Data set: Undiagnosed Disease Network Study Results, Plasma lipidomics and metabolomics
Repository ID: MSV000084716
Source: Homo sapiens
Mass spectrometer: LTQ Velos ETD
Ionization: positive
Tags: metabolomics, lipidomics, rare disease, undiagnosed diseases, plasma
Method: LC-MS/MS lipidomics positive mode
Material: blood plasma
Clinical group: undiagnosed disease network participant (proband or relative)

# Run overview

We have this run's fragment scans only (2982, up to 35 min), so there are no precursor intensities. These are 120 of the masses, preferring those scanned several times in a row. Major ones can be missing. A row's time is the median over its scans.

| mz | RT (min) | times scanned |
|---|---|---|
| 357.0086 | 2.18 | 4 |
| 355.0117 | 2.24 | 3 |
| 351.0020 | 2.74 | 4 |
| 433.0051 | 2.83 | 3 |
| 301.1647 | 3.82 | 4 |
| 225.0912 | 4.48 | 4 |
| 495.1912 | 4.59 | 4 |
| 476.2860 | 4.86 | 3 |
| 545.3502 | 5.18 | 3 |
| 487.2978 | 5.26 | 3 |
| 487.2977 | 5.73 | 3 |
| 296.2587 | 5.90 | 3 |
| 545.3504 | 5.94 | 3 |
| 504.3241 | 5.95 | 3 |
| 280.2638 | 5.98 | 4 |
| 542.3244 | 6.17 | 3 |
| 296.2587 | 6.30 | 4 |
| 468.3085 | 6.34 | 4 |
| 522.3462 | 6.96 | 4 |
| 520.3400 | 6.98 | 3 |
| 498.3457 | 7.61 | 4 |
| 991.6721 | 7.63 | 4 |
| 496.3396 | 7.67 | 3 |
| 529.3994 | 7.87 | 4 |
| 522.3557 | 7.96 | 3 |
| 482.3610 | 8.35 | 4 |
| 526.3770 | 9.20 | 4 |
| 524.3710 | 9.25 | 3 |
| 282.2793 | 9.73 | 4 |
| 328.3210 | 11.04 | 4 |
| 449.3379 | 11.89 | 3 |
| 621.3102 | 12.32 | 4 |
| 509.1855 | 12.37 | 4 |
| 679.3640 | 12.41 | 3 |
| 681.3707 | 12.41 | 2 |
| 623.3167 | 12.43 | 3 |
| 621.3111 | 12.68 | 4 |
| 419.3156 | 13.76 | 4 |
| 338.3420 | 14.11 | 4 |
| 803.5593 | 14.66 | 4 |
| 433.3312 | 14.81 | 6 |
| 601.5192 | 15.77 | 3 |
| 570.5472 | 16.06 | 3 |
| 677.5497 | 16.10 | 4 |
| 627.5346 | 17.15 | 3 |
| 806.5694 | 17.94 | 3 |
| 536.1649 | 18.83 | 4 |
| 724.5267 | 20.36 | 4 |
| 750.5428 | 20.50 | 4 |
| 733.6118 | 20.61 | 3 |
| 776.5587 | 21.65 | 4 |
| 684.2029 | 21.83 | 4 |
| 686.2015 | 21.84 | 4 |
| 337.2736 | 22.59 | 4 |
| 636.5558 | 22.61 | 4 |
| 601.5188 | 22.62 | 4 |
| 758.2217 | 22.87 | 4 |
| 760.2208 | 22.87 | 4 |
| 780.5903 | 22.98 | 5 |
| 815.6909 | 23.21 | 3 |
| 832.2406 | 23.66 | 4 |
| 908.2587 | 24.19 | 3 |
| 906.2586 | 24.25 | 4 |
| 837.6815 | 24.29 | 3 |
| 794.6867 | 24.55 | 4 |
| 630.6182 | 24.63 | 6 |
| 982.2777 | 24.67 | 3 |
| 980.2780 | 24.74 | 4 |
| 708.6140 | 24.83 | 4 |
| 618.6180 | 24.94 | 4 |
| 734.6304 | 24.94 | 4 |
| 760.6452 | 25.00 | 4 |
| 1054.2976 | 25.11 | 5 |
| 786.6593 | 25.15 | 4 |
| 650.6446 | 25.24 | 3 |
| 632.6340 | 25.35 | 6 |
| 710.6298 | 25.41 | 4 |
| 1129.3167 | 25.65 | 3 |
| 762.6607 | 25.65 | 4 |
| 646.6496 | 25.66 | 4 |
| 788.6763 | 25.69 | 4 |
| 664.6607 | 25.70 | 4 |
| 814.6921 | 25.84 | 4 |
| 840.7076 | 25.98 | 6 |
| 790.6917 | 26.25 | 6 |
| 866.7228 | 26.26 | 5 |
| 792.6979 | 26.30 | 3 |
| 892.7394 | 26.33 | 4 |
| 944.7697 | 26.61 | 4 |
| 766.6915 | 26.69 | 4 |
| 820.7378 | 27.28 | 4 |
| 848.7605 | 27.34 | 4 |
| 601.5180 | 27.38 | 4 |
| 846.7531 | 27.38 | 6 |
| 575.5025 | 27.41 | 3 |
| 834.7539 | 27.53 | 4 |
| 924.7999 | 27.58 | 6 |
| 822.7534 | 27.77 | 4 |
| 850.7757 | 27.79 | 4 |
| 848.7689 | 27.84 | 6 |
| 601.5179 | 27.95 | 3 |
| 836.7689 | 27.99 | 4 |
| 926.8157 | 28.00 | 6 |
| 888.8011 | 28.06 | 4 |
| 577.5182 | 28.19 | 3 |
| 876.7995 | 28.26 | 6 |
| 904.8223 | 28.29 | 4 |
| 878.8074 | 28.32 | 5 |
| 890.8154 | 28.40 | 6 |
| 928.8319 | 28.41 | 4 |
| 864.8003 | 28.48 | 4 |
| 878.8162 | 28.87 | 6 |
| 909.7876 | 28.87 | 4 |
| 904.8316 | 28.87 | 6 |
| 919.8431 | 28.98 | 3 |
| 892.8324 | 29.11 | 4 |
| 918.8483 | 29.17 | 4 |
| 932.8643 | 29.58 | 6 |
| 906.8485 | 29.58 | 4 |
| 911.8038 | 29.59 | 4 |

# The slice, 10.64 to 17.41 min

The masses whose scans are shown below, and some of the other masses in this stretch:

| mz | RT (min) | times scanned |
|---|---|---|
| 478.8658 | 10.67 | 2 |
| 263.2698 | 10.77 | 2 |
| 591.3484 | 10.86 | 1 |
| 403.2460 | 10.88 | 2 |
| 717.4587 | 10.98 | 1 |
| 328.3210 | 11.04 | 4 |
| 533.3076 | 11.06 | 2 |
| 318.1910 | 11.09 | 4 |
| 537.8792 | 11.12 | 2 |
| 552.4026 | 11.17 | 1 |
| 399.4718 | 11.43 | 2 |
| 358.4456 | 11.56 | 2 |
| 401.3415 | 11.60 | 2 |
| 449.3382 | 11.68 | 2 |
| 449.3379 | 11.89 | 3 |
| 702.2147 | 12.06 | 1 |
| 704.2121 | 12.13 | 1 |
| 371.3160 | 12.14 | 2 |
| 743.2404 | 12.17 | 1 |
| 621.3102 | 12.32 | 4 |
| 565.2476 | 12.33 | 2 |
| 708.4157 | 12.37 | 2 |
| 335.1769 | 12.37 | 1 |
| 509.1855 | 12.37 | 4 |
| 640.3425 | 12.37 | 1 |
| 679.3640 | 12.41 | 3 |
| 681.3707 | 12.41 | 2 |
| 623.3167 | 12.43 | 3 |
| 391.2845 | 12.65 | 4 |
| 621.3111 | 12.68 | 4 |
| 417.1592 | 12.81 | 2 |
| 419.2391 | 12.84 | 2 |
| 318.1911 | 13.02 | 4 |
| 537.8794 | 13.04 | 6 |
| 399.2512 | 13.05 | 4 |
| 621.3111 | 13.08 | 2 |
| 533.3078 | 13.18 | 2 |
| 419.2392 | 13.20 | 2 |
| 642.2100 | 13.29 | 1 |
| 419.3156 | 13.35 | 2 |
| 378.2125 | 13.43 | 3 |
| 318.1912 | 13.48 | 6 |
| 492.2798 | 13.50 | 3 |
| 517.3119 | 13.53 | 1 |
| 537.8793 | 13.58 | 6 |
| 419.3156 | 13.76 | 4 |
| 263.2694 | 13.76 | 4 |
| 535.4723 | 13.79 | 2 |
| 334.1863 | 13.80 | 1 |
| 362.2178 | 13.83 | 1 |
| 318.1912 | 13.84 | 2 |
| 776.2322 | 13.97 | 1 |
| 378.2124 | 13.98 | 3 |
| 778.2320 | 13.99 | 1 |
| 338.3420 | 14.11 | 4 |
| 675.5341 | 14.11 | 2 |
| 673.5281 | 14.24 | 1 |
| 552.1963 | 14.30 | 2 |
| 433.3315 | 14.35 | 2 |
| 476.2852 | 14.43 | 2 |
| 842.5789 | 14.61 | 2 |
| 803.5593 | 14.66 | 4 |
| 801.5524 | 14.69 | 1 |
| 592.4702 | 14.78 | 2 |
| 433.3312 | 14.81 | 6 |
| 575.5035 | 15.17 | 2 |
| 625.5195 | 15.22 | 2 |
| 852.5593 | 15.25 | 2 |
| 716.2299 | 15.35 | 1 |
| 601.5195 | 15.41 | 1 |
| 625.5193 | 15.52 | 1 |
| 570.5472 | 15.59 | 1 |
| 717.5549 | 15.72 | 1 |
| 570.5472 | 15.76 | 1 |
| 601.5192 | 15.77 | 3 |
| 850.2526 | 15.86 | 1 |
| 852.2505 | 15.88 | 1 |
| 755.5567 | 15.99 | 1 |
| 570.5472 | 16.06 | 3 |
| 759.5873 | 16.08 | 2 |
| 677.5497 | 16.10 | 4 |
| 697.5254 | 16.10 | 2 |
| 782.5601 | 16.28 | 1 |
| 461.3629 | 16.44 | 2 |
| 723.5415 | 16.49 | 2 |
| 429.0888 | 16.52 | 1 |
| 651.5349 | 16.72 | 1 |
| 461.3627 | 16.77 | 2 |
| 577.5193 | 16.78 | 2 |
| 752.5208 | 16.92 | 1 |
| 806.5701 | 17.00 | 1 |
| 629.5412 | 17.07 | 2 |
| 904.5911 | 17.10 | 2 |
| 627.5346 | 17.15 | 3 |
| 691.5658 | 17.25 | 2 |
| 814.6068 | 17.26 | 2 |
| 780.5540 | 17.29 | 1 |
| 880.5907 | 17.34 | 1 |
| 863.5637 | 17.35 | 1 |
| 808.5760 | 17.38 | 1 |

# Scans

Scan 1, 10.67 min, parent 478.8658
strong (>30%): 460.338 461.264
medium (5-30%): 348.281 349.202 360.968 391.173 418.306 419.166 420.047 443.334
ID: Reads as inorganic or metal-containing ion. A better scan would help confirm this.

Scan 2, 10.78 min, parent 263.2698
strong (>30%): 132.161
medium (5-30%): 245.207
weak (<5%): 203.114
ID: Ion formula probably C14H35N2O2+. A better scan would help confirm this. Some main peaks are unassigned, so the spectrum may be mixed.

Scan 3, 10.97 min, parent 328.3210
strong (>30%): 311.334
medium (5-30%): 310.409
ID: Ion formula C20H42NO2+; adduct and structure open. A better scan would help confirm this. Some main peaks are unassigned, so the spectrum may be mixed.

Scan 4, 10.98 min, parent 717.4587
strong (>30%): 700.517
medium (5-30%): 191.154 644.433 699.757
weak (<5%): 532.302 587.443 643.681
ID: Ion formula probably C42H61N4O6+. A better scan would help confirm this. Some main peaks are unassigned, so the spectrum may be mixed.

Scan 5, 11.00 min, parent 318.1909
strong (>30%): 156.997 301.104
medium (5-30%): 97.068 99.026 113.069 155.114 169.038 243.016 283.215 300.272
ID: Ion formula C15H28NO6+; adduct and structure open. A better scan would help confirm this. Some main peaks are unassigned, so the spectrum may be mixed.

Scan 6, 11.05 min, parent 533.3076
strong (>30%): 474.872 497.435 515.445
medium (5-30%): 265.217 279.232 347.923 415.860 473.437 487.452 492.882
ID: Ion formula probably C28H46NaO8+. A better scan would help confirm this. Some main peaks are unassigned, so the spectrum may be mixed.

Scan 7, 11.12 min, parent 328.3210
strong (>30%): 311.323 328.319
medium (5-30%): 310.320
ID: Ion formula C20H42NO2+; adduct and structure open. Some main peaks are unassigned, so the spectrum may be mixed.

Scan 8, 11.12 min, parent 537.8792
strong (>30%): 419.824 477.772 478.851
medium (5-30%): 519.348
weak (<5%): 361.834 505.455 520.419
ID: Reads as inorganic or metal-containing ion.

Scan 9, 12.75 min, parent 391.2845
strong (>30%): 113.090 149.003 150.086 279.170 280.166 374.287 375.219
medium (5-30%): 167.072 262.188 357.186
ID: Ion formula probably C24H39O4+. Some main peaks are unassigned, so the spectrum may be mixed.

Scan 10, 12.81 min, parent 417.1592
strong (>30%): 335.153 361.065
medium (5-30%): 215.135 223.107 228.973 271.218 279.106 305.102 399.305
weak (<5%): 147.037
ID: Ion formula probably C19H31O6P2+. A better scan would help confirm this.

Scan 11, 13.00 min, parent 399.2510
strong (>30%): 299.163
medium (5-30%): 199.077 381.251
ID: Tentatively Tri(butoxyethyl)phosphate, CCCCOCCOP(=O)(OCCOCCCC)OCCOCCCC (C18H39O7P, [M+H]+). A better scan would help confirm this.
Structure candidates for C18H39O7P [M+H]+, most likely first:
  0.52 Tri(butoxyethyl)phosphate, CCCCOCCOP(=O)(OCCOCCCC)OCCOCCCC
  0.48 other
Peak assignments:
  m/z 299.163 C12H28O6P+

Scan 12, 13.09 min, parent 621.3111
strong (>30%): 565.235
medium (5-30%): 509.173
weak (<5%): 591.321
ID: Ion formula C33H51O7P2+; adduct and structure open. A better scan would help confirm this. Some main peaks are unassigned, so the spectrum may be mixed.

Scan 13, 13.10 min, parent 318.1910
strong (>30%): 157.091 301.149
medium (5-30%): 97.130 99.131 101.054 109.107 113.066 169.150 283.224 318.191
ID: Ion formula C15H28NO6+; adduct and structure open. A better scan would help confirm this. Some main peaks are unassigned, so the spectrum may be mixed.

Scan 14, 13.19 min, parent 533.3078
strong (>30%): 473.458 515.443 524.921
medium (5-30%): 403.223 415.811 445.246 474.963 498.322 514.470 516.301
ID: Ion formula probably C28H46NaO8+. A better scan would help confirm this.

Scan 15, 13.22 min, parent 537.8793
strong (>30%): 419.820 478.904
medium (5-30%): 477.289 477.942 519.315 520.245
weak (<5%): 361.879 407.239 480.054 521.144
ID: Ion formula probably C21H10BrKNO5S2+. A better scan would help confirm this.

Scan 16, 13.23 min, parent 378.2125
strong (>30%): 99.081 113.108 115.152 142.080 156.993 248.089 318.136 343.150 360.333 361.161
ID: Ion formula probably C17H32NO8+. A better scan would help confirm this.

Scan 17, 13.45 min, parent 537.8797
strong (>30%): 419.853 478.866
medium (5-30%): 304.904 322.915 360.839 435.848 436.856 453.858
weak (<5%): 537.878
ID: Reads as inorganic or metal-containing ion.

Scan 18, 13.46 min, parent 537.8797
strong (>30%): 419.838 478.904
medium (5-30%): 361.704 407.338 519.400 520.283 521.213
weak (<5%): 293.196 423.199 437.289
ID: Reads as inorganic or metal-containing ion. A better scan would help confirm this.

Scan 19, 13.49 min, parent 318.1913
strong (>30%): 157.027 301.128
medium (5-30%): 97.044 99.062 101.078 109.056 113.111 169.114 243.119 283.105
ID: Ion formula C15H28NO6+; adduct and structure open. A better scan would help confirm this. Some main peaks are unassigned, so the spectrum may be mixed.

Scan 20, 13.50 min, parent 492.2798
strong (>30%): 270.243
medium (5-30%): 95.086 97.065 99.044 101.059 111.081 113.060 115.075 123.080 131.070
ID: Candidate ion formulas, none certain: C23H42NO10+ 0.86; C27H42NO5S+ 0.09. The first would be C23H38O10 as [M+NH4]+. Under C23H42NO10+: fragments: 270.243 C16H32NO2+, 131.070 C6H11O3+, 123.080 C8H11O+, 115.075 C6H11O2+, 113.060 C6H9O2+, 111.081 C7H11O+, 101.059 C5H9O2+, 99.044 C5H7O2+, 97.065 C6H9O+, 95.086 C7H11+.

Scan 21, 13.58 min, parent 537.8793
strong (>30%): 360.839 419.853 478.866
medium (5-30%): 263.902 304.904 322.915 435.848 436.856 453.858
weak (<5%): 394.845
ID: Reads as inorganic or metal-containing ion.

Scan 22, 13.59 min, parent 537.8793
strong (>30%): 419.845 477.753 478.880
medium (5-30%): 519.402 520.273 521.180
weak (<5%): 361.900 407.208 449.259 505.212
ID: Reads as inorganic or metal-containing ion.

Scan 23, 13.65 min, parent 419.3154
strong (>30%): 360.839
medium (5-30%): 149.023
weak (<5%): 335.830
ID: C26H43O4+; most likely C26H42O4 as [M+H]+. No structure assigned. Some main peaks are unassigned, so the spectrum may be mixed.

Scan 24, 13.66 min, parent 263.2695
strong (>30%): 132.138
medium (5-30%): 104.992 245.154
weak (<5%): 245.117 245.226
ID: Ion formula probably C14H35N2O2+.
Peak assignments:
  m/z 132.138 C7H18NO+

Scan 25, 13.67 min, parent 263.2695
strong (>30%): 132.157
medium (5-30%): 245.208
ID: Ion formula probably C14H35N2O2+. A better scan would help confirm this. Some main peaks are unassigned, so the spectrum may be mixed.

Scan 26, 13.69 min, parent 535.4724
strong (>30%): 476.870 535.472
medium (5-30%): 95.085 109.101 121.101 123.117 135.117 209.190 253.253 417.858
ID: Ion formula probably C34H63O4+. A better scan would help confirm this.

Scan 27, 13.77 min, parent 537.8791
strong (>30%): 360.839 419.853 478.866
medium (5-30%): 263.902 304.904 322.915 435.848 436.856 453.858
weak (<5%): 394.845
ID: Reads as inorganic or metal-containing ion.

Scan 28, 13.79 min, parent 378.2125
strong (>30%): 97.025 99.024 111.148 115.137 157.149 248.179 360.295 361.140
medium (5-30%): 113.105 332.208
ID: Neutral losses: CH2O2 to 332.208.

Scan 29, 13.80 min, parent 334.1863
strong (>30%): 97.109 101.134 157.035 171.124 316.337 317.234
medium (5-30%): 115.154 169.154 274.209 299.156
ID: Ion formula C15H28NO7+; adduct and structure open. A better scan would help confirm this.

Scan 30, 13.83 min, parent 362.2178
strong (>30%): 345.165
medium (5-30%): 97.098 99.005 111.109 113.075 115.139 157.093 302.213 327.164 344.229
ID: Ion formula probably C17H32NO7+. A better scan would help confirm this.

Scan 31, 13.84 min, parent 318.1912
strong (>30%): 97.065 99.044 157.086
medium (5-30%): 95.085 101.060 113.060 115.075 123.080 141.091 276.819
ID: C15H28NO6+; most likely C15H24O6 as [M+NH4]+. No structure assigned.
Structure candidates for C15H24O6 [M+NH4]+, most likely first:
  0.11 CC=COC1C(C2COC(C)(C)O2)OC2OC(C)(C)OC21
  0.89 other
Peak assignments:
  m/z 95.085 C7H11+
  m/z 97.065 C6H9O+
  m/z 99.044 C5H7O2+
  m/z 101.060 C5H9O2+
  m/z 113.060 C6H9O2+
  m/z 115.075 C6H11O2+
  m/z 123.080 C8H11O+
  m/z 141.091 C8H13O2+
  m/z 157.086 C8H13O3+

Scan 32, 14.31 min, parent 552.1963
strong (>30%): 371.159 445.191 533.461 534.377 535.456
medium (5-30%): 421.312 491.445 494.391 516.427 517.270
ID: Reads as siloxane background ion. A better scan would help confirm this.

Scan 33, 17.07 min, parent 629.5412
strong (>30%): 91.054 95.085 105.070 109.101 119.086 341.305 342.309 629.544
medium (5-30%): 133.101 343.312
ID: Ion formula probably C41H71O4+. The selected precursor is its M+2 isotope peak.

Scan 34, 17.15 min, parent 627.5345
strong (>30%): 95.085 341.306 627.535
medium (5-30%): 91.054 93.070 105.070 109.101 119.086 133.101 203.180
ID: Ion formula probably C41H71O4+.
Peak assignments:
  m/z 91.054 C7H7+
  m/z 93.070 C7H9+
  m/z 95.085 C7H11+
  m/z 105.070 C8H9+
  m/z 109.101 C8H13+
  m/z 119.086 C9H11+
  m/z 133.101 C10H13+
  m/z 203.180 C15H23+
  m/z 341.306 C21H41O3+
  m/z 627.535 C41H71O4+ (precursor)

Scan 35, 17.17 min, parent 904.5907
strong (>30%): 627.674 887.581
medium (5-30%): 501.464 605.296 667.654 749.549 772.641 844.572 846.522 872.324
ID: Ion formula probably C47H87NO13P+.

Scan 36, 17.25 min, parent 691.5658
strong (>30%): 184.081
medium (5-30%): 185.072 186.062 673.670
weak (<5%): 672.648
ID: Reads as inorganic or metal-containing ion. A better scan would help confirm this.

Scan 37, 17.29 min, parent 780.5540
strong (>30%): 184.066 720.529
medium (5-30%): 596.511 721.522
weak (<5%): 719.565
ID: Ion formula probably C44H79NO8P+. A better scan would help confirm this.

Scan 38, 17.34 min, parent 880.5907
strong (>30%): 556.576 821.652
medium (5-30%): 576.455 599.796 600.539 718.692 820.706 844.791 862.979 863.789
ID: Ion formula probably C45H87NO13P+. A better scan would help confirm this.

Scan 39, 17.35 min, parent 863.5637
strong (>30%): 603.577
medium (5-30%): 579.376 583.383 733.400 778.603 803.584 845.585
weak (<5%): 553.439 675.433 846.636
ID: Ion formula probably C45H84O13P+. A better scan would help confirm this.

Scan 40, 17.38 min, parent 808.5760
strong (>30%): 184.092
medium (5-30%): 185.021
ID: Ion formula probably C46H81NO8P+. The selected precursor is its M+2 isotope peak.

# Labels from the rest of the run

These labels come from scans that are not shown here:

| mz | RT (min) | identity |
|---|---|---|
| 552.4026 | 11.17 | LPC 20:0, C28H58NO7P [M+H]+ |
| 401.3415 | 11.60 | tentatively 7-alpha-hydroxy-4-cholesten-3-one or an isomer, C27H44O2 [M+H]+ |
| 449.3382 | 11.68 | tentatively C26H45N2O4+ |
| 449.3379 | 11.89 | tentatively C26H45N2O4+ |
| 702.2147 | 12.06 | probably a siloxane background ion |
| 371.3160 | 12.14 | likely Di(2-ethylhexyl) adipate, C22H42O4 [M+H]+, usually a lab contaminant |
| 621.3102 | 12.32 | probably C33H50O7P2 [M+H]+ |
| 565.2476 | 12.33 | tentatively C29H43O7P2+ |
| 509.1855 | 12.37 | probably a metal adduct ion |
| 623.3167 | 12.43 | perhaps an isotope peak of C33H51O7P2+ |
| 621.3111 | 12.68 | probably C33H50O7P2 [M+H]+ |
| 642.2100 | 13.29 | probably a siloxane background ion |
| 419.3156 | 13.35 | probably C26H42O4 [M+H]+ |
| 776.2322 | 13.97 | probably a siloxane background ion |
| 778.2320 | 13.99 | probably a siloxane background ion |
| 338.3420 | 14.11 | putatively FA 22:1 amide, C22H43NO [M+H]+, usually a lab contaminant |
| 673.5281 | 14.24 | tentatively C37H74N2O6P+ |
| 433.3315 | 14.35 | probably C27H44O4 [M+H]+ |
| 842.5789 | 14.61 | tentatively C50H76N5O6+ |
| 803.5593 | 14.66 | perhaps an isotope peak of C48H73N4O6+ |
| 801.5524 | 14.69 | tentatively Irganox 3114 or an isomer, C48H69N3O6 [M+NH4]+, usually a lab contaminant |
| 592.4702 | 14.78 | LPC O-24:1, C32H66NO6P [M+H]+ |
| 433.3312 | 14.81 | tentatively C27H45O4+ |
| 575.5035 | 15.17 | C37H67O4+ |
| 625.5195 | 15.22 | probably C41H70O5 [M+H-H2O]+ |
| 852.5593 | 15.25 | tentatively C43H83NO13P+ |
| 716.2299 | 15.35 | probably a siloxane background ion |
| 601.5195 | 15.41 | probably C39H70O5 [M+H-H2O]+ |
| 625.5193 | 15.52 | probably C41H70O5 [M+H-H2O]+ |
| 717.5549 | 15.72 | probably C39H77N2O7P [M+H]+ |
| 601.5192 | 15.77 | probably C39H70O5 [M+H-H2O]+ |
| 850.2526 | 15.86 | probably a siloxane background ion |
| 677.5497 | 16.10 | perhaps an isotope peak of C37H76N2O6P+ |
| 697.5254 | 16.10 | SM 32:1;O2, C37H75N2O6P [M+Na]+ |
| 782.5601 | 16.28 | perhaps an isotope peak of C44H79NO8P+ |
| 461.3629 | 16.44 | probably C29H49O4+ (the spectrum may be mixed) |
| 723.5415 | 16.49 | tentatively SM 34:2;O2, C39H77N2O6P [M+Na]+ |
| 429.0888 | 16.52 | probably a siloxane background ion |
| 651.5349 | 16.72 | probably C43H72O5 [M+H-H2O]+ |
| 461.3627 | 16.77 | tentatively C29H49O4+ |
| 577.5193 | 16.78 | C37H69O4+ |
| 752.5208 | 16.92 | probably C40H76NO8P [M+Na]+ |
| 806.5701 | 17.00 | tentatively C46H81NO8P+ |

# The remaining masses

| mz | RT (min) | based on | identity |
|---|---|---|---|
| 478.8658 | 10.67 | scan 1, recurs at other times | probably an inorganic or metal-containing ion (perhaps background, or a peak's tail) |
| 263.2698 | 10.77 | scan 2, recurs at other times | tentatively C14H35N2O2+ (the spectrum may be mixed) (perhaps background, or a peak's tail) |
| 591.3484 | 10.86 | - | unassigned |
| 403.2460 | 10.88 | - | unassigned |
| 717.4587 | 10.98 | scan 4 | tentatively C42H61N4O6+ (the spectrum may be mixed) |
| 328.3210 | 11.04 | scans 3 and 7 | probably C20H42NO2+ (the spectrum may be mixed) |
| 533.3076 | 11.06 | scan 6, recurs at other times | tentatively C28H46NaO8+ (the spectrum may be mixed) (perhaps background, or a peak's tail) |
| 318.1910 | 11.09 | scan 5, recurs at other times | probably C15H28NO6+ (the spectrum may be mixed) (perhaps background, or a peak's tail) |
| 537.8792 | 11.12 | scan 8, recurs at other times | probably an inorganic or metal-containing ion (perhaps background, or a peak's tail) |
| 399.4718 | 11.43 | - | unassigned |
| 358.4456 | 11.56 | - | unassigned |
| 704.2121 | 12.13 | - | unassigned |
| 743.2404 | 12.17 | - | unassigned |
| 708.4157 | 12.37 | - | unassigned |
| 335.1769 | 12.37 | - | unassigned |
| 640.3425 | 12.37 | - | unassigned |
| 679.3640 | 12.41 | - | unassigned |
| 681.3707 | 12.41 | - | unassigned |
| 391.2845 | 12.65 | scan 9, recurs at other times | tentatively C24H39O4+ (the spectrum may be mixed) (perhaps background, or a peak's tail) |
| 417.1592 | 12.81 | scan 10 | tentatively C19H31O6P2+ |
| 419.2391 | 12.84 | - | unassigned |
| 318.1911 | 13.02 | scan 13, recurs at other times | probably C15H28NO6+ (the spectrum may be mixed) (perhaps background, or a peak's tail) |
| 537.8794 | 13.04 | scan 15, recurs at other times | tentatively C21H10BrKNO5S2+ (perhaps background, or a peak's tail) |
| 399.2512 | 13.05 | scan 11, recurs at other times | tentatively Tri(butoxyethyl)phosphate, C18H39O7P [M+H]+, usually a lab contaminant (perhaps background, or a peak's tail) |
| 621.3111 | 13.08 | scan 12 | probably C33H51O7P2+ (the spectrum may be mixed) |
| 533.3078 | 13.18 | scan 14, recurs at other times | tentatively C28H46NaO8+ (perhaps background, or a peak's tail) |
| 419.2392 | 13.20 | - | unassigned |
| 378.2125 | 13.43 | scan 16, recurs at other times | tentatively C17H32NO8+ (perhaps background, or a peak's tail) |
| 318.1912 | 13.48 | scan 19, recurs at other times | probably C15H28NO6+ (the spectrum may be mixed) (perhaps background, or a peak's tail) |
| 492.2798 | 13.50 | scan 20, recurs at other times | unassigned (perhaps background, or a peak's tail) |
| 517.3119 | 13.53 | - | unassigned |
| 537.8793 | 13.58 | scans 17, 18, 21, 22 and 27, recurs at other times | probably an inorganic or metal-containing ion (perhaps background, or a peak's tail) |
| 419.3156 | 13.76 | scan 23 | probably C26H42O4 [M+H]+ (the spectrum may be mixed) |
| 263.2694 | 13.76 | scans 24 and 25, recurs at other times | tentatively C14H35N2O2+ (perhaps background, or a peak's tail) |
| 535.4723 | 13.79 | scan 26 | tentatively C34H63O4+ |
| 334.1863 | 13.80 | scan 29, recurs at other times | probably C15H28NO7+ (perhaps background, or a peak's tail) |
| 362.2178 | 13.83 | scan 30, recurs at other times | tentatively C17H32NO7+ (perhaps background, or a peak's tail) |
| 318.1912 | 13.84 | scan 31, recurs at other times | probably C15H24O6 [M+NH4]+ (perhaps background, or a peak's tail) |
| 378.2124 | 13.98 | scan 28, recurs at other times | unassigned (perhaps background, or a peak's tail) |
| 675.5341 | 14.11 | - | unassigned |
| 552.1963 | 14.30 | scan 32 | probably a siloxane background ion |
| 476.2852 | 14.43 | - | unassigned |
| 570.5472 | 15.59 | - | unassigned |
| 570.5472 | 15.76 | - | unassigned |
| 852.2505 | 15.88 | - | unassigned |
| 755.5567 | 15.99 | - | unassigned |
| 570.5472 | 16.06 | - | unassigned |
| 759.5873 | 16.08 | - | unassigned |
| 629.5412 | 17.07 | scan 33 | perhaps an isotope peak of C41H71O4+ |
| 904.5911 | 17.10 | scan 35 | tentatively C47H87NO13P+ |
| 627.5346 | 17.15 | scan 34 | tentatively C41H71O4+ |
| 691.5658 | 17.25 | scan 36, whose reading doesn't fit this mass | unassigned |
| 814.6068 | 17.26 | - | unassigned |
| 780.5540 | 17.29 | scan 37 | tentatively C44H79NO8P+ |
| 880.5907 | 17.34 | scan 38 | tentatively C45H87NO13P+ |
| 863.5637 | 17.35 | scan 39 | tentatively C45H84O13P+ |
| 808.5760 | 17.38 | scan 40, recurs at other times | perhaps an isotope peak of C46H81NO8P+ (perhaps background, or a peak's tail) |